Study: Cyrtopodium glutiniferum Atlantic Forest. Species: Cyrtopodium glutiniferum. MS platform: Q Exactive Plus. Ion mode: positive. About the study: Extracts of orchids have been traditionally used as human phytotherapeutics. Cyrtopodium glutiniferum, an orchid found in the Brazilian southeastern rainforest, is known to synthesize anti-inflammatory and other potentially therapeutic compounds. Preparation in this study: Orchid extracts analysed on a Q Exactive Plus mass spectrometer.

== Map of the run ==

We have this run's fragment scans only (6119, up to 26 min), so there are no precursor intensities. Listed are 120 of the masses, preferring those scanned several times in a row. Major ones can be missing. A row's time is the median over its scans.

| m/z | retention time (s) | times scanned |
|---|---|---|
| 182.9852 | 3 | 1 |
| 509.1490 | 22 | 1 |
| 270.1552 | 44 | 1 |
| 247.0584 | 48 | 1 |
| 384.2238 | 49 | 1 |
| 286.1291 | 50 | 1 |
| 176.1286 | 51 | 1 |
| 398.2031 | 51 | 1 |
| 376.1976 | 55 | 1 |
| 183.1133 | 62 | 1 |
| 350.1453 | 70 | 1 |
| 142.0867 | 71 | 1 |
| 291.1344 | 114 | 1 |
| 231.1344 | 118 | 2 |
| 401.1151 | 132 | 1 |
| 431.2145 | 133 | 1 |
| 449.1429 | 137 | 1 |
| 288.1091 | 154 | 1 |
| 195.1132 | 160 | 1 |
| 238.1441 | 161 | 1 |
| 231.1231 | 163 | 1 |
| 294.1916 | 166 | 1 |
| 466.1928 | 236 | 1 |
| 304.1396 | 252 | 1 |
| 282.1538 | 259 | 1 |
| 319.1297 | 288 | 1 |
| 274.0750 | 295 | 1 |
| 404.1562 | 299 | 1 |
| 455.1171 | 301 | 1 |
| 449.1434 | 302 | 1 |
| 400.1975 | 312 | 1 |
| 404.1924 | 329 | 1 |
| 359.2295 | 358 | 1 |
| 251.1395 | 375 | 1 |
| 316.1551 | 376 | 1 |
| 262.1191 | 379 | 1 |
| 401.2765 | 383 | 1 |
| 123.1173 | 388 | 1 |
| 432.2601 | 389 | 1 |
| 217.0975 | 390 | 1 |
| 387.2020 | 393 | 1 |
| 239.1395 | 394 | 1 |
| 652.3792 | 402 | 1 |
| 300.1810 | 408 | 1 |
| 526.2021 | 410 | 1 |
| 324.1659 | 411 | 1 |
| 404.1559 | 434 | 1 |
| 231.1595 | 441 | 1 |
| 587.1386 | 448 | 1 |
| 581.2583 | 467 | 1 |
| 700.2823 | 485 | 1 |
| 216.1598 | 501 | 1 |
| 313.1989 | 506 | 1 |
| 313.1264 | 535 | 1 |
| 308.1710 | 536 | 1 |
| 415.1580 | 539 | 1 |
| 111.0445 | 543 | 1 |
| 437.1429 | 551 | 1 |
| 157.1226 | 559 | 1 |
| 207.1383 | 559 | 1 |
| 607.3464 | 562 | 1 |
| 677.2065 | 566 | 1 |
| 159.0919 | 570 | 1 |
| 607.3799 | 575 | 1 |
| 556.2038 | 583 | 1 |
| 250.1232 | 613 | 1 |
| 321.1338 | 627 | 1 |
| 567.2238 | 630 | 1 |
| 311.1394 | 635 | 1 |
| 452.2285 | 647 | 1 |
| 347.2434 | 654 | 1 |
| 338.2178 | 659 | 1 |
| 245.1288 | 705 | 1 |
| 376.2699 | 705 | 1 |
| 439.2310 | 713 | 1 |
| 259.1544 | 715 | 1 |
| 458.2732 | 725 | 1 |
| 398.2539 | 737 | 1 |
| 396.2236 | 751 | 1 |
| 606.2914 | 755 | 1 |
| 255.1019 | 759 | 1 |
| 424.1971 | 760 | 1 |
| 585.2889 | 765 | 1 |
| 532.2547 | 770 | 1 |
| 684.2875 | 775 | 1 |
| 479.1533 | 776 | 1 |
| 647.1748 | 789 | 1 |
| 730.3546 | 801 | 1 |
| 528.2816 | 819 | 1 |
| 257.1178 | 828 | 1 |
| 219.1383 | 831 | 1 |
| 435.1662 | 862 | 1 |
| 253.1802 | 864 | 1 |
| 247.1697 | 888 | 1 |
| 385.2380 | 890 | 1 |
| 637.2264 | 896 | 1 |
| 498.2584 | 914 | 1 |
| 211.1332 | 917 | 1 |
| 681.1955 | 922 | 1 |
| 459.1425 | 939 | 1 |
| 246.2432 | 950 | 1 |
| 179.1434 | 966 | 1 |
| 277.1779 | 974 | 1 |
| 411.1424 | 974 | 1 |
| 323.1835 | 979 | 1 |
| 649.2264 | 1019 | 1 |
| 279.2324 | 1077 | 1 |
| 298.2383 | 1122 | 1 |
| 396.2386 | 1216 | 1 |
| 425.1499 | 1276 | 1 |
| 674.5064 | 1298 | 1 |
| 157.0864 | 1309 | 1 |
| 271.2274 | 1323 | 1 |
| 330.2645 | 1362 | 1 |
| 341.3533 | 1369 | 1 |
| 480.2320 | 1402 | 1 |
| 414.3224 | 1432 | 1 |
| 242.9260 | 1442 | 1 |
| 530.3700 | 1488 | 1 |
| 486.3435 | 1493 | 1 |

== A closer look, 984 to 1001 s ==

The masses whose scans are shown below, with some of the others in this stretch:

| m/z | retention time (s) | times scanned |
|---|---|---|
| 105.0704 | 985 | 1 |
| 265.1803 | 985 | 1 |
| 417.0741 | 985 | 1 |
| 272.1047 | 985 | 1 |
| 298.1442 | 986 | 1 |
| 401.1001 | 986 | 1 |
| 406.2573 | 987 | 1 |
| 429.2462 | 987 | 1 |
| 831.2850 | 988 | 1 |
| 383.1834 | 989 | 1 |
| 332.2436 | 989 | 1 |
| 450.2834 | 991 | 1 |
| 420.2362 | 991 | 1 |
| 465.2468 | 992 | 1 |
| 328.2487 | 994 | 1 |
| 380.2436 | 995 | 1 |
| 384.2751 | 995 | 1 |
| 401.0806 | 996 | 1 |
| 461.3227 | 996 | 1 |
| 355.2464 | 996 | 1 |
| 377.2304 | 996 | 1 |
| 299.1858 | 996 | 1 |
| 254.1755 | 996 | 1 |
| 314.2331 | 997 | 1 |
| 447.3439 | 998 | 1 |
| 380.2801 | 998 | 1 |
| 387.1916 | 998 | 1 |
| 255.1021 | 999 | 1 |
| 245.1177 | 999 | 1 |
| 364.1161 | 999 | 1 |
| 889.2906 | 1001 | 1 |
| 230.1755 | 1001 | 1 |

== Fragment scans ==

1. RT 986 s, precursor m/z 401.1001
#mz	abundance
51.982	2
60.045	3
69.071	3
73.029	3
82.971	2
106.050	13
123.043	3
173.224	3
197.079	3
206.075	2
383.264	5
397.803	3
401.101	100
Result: Fragments with one fitting formula: 106.050 C3H8NO3+, 73.029 C3H5O2+, 60.045 C2H6NO+.

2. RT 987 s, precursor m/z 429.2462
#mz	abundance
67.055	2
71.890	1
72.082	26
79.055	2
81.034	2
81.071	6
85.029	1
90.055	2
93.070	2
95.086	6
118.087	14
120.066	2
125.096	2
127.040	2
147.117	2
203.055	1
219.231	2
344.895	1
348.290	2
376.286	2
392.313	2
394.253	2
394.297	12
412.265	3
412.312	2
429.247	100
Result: Fragments with one fitting formula: 147.117 C11H15+, 127.040 C6H7O3+, 125.096 C8H13O+, 120.066 C4H10NO3+, 118.087 C5H12NO2+, 95.086 C7H11+, 93.070 C7H9+, 90.055 C3H8NO2+, 81.071 C6H9+, 81.034 C5H5O+, 79.055 C6H7+, 67.055 C5H7+.

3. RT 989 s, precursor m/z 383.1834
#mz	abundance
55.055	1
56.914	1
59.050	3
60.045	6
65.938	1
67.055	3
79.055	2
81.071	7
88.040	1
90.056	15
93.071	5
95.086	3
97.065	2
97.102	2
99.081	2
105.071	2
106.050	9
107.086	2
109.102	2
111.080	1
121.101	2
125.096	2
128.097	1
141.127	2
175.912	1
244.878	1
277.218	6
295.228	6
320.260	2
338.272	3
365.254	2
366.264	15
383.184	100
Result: Fragments with one fitting formula: 121.101 C9H13+, 109.102 C8H13+, 107.086 C8H11+, 106.050 C3H8NO3+, 105.071 C8H9+, 99.081 C6H11O+, 97.102 C7H13+, 97.065 C6H9O+, 95.086 C7H11+, 93.071 C7H9+, 90.056 C3H8NO2+, 88.040 C3H6NO2+, 81.071 C6H9+, 79.055 C6H7+, 60.045 C2H6NO+.

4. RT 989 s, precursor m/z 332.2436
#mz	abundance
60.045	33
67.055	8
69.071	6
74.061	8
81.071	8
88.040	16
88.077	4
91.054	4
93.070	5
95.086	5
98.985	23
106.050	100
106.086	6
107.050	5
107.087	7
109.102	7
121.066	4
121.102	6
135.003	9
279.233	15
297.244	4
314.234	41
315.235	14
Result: Ion C17H34NO5+, likely [M+H]+ of C17H33NO5; structure open. Estimated probability 0.98.
Peak assignments: 60.045 C2H6NO+ | 67.055 C5H7+ | 69.071 C5H9+ | 74.061 C3H8NO+ | 81.071 C6H9+ | 88.040 C3H6NO2+ | 88.077 C4H10NO+ | 91.054 C7H7+ | 93.070 C7H9+ | 95.086 C7H11+ | 106.050 C3H8NO3+ | 106.086 C4H12NO2+ | 107.050 C7H7O+ | 107.087 C8H11+ | 109.102 C8H13+ | 121.066 C8H9O+ | 121.102 C9H13+ | 314.234 C17H32NO4+ loss of H2O

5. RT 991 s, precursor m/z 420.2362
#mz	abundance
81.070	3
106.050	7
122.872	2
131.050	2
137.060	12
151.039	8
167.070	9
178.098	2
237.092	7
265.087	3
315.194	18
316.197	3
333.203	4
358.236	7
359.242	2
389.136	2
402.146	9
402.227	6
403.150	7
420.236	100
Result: Ion C21H35NNaO6+, likely [M+Na]+ of C21H35NO6; structure open. Estimated probability 0.93.
Peak assignments: 81.070 C6H9+ | 106.050 C3H8NO3+ | 131.050 C9H7O+ | 137.060 C8H9O2+ | 151.039 C8H7O3+ | 315.194 C18H28NaO3+ | 402.227 C21H33NNaO5+ loss of H2O | 420.236 C21H35NNaO6+ (precursor)

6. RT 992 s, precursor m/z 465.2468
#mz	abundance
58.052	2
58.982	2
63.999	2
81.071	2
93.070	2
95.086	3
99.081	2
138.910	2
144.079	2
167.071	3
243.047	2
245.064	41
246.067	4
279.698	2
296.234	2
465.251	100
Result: Ion C23H38NaO8+, likely [M+Na]+ of C23H38O8; structure open. Estimated probability 0.94.
Peak assignments: 81.071 C6H9+ | 93.070 C7H9+ | 95.086 C7H11+ | 99.081 C6H11O+ | 167.071 C9H11O3+ | 245.064 C8H14NaO7+ | 465.251 C23H38NaO8+ (precursor)

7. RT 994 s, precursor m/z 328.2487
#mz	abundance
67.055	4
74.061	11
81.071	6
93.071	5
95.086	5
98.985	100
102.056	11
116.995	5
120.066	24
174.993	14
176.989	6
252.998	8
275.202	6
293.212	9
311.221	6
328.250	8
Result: Best ion formula, uncertain: C18H34NO4+. Some main peaks are unassigned, so the spectrum may be mixed.

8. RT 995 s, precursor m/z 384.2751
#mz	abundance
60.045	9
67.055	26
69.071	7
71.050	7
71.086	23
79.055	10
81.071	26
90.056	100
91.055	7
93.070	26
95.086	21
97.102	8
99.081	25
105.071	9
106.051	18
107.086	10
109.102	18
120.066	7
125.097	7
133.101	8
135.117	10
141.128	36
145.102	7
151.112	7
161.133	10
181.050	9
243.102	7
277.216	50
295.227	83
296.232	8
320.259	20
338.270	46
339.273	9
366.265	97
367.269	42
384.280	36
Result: Ion C21H38NO5+, likely [M+H]+ of C21H37NO5; structure open. Estimated probability 0.89. Likely class: Carboxylic acids and derivatives.
Peak assignments: 60.045 C2H6NO+ | 67.055 C5H7+ | 69.071 C5H9+ | 71.050 C4H7O+ | 71.086 C5H11+ | 79.055 C6H7+ | 81.071 C6H9+ | 90.056 C3H8NO2+ | 91.055 C7H7+ | 93.070 C7H9+ | 95.086 C7H11+ | 97.102 C7H13+ | 99.081 C6H11O+ | 105.071 C8H9+ | 106.051 C3H8NO3+ | 107.086 C8H11+ | 109.102 C8H13+ | 120.066 C4H10NO3+ | 125.097 C8H13O+ | 133.101 C10H13+ | 135.117 C10H15+ | 141.128 C9H17O+ | 145.102 C11H13+ | 151.112 C10H15O+ | 161.133 C12H17+ | 320.259 C20H34NO2+ loss of CH2O2 + H2O | 384.280 C21H38NO5+ (precursor)

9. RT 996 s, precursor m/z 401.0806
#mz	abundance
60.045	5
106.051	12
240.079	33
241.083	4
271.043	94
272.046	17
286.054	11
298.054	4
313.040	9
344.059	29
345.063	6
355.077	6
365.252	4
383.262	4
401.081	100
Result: Fragments with one fitting formula: 106.051 C3H8NO3+, 60.045 C2H6NO+.

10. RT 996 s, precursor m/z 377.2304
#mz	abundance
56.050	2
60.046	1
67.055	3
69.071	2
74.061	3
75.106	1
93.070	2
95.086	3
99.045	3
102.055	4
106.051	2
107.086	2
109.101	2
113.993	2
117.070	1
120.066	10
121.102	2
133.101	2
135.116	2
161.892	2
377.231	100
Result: Fragments with one fitting formula: 121.102 C9H13+, 120.066 C4H10NO3+, 117.070 C9H9+, 109.101 C8H13+, 107.086 C8H11+, 106.051 C3H8NO3+, 102.055 C4H8NO2+, 99.045 C5H7O2+, 95.086 C7H11+, 93.070 C7H9+, 74.061 C3H8NO+, 69.071 C5H9+, 67.055 C5H7+.

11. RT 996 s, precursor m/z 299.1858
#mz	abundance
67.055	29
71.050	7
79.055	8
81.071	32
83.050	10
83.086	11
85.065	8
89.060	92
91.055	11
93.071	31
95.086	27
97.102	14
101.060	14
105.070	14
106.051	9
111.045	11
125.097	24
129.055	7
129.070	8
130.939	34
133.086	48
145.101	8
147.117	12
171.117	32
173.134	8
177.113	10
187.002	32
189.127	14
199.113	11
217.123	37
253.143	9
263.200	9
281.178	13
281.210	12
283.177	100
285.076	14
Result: Best ion formula, uncertain: C16H27O5+. Estimated probability 0.59.
Peak assignments: 67.055 C5H7+ | 71.050 C4H7O+ | 79.055 C6H7+ | 81.071 C6H9+ | 83.050 C5H7O+ | 83.086 C6H11+ | 85.065 C5H9O+ | 89.060 C4H9O2+ | 91.055 C7H7+ | 93.071 C7H9+ | 95.086 C7H11+ | 97.102 C7H13+ | 101.060 C5H9O2+ | 105.070 C8H9+ | 111.045 C6H7O2+ | 125.097 C8H13O+ | 129.055 C6H9O3+ | 129.070 C10H9+ | 133.086 C6H13O3+ | 145.101 C11H13+ | 147.117 C11H15+ | 171.117 C13H15+ | 173.134 C13H17+ | 177.113 C8H17O4+ | 199.113 C14H15O+ | 217.123 C14H17O2+

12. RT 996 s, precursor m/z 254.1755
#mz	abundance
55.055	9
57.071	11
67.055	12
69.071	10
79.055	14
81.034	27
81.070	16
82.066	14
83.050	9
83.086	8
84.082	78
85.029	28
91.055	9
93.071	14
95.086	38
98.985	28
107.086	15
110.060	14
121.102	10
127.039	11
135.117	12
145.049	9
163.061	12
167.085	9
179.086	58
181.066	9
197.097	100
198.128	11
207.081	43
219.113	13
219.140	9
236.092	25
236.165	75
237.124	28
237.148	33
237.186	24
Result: Ion C14H24NO3+, likely [M+H]+ of C14H23NO3; structure open.

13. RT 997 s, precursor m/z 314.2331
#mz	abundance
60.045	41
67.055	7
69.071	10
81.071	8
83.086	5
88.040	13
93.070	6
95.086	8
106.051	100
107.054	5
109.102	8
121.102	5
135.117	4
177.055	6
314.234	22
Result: The ion is C17H32NO4+. Estimated probability 0.99. Likely class: Carboxylic acids and derivatives.
Peak assignments: 60.045 C2H6NO+ | 67.055 C5H7+ | 69.071 C5H9+ | 81.071 C6H9+ | 83.086 C6H11+ | 88.040 C3H6NO2+ | 93.070 C7H9+ | 95.086 C7H11+ | 106.051 C3H8NO3+ | 109.102 C8H13+ | 121.102 C9H13+ | 135.117 C10H15+ | 314.234 C17H32NO4+ (precursor)

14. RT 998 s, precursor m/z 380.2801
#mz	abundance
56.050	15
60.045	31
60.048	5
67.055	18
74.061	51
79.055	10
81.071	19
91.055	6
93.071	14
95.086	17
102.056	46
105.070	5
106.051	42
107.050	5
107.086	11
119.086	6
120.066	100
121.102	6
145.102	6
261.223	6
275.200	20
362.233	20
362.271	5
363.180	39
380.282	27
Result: Ion C22H38NO4+, likely [M+H]+ of C22H37NO4; structure open. Estimated probability 0.93.
Peak assignments: 56.050 C3H6N+ | 60.045 C2H6NO+ | 67.055 C5H7+ | 74.061 C3H8NO+ | 79.055 C6H7+ | 81.071 C6H9+ | 91.055 C7H7+ | 93.071 C7H9+ | 95.086 C7H11+ | 102.056 C4H8NO2+ | 105.070 C8H9+ | 106.051 C3H8NO3+ | 107.050 C7H7O+ | 107.086 C8H11+ | 119.086 C9H11+ | 120.066 C4H10NO3+ | 121.102 C9H13+ | 145.102 C11H13+ | 261.223 C18H29O+ | 362.271 C22H36NO3+ loss of H2O | 380.282 C22H38NO4+ (precursor)

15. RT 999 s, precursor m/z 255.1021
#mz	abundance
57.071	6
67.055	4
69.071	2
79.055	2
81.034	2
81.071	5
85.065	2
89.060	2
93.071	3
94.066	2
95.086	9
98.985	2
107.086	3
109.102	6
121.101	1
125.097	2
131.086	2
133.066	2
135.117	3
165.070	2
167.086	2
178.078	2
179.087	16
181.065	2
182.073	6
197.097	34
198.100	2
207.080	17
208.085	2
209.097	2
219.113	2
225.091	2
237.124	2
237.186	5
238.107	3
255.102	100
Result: The ion is C16H15O3+. Estimated probability 0.99.
Peak assignments: 57.071 C4H9+ | 67.055 C5H7+ | 69.071 C5H9+ | 79.055 C6H7+ | 81.034 C5H5O+ | 81.071 C6H9+ | 85.065 C5H9O+ | 93.071 C7H9+ | 107.086 C8H11+ | 131.086 C10H11+ | 133.066 C9H9O+ | 165.070 C13H9+ loss of C3H6O3 | 167.086 C13H11+ loss of C3H4O3 | 179.087 C14H11+ loss of C2H4O3 | 181.065 C13H9O+ loss of C3H6O2 | 182.073 C13H10O+• | 197.097 C14H13O+ loss of C2H2O2 | 209.097 C15H13O+ loss of CH2O2 | 255.102 C16H15O3+ (precursor)

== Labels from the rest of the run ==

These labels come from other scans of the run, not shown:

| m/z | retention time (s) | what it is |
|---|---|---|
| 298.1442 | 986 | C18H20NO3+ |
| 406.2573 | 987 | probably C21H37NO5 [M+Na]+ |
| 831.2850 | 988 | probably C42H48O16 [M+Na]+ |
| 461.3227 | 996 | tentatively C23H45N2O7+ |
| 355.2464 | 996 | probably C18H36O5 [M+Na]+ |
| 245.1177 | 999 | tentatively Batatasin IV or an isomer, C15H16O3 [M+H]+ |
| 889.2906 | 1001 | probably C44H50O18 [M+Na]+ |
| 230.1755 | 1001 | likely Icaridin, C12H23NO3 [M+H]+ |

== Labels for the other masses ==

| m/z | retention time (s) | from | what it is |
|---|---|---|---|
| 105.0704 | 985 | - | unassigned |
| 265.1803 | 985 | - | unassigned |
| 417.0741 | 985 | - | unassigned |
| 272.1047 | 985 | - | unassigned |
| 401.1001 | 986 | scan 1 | unassigned |
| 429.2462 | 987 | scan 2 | unassigned |
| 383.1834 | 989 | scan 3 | unassigned |
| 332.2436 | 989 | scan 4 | probably C17H33NO5 [M+H]+ |
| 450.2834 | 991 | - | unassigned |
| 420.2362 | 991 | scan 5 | probably C21H35NO6 [M+Na]+ |
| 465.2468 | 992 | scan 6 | probably C23H38O8 [M+Na]+ |
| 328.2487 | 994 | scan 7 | tentatively C18H34NO4+ (the spectrum may be mixed) |
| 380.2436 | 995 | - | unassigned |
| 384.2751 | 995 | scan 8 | probably C21H37NO5 [M+H]+ |
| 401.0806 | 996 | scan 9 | unassigned |
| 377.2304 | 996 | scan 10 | unassigned |
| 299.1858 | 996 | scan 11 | tentatively C16H27O5+ |
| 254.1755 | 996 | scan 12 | probably C14H23NO3 [M+H]+ |
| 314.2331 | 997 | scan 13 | C17H32NO4+ |
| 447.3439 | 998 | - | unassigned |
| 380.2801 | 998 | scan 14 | probably C22H37NO4 [M+H]+ |
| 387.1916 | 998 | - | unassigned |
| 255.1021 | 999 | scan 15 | C16H15O3+ |
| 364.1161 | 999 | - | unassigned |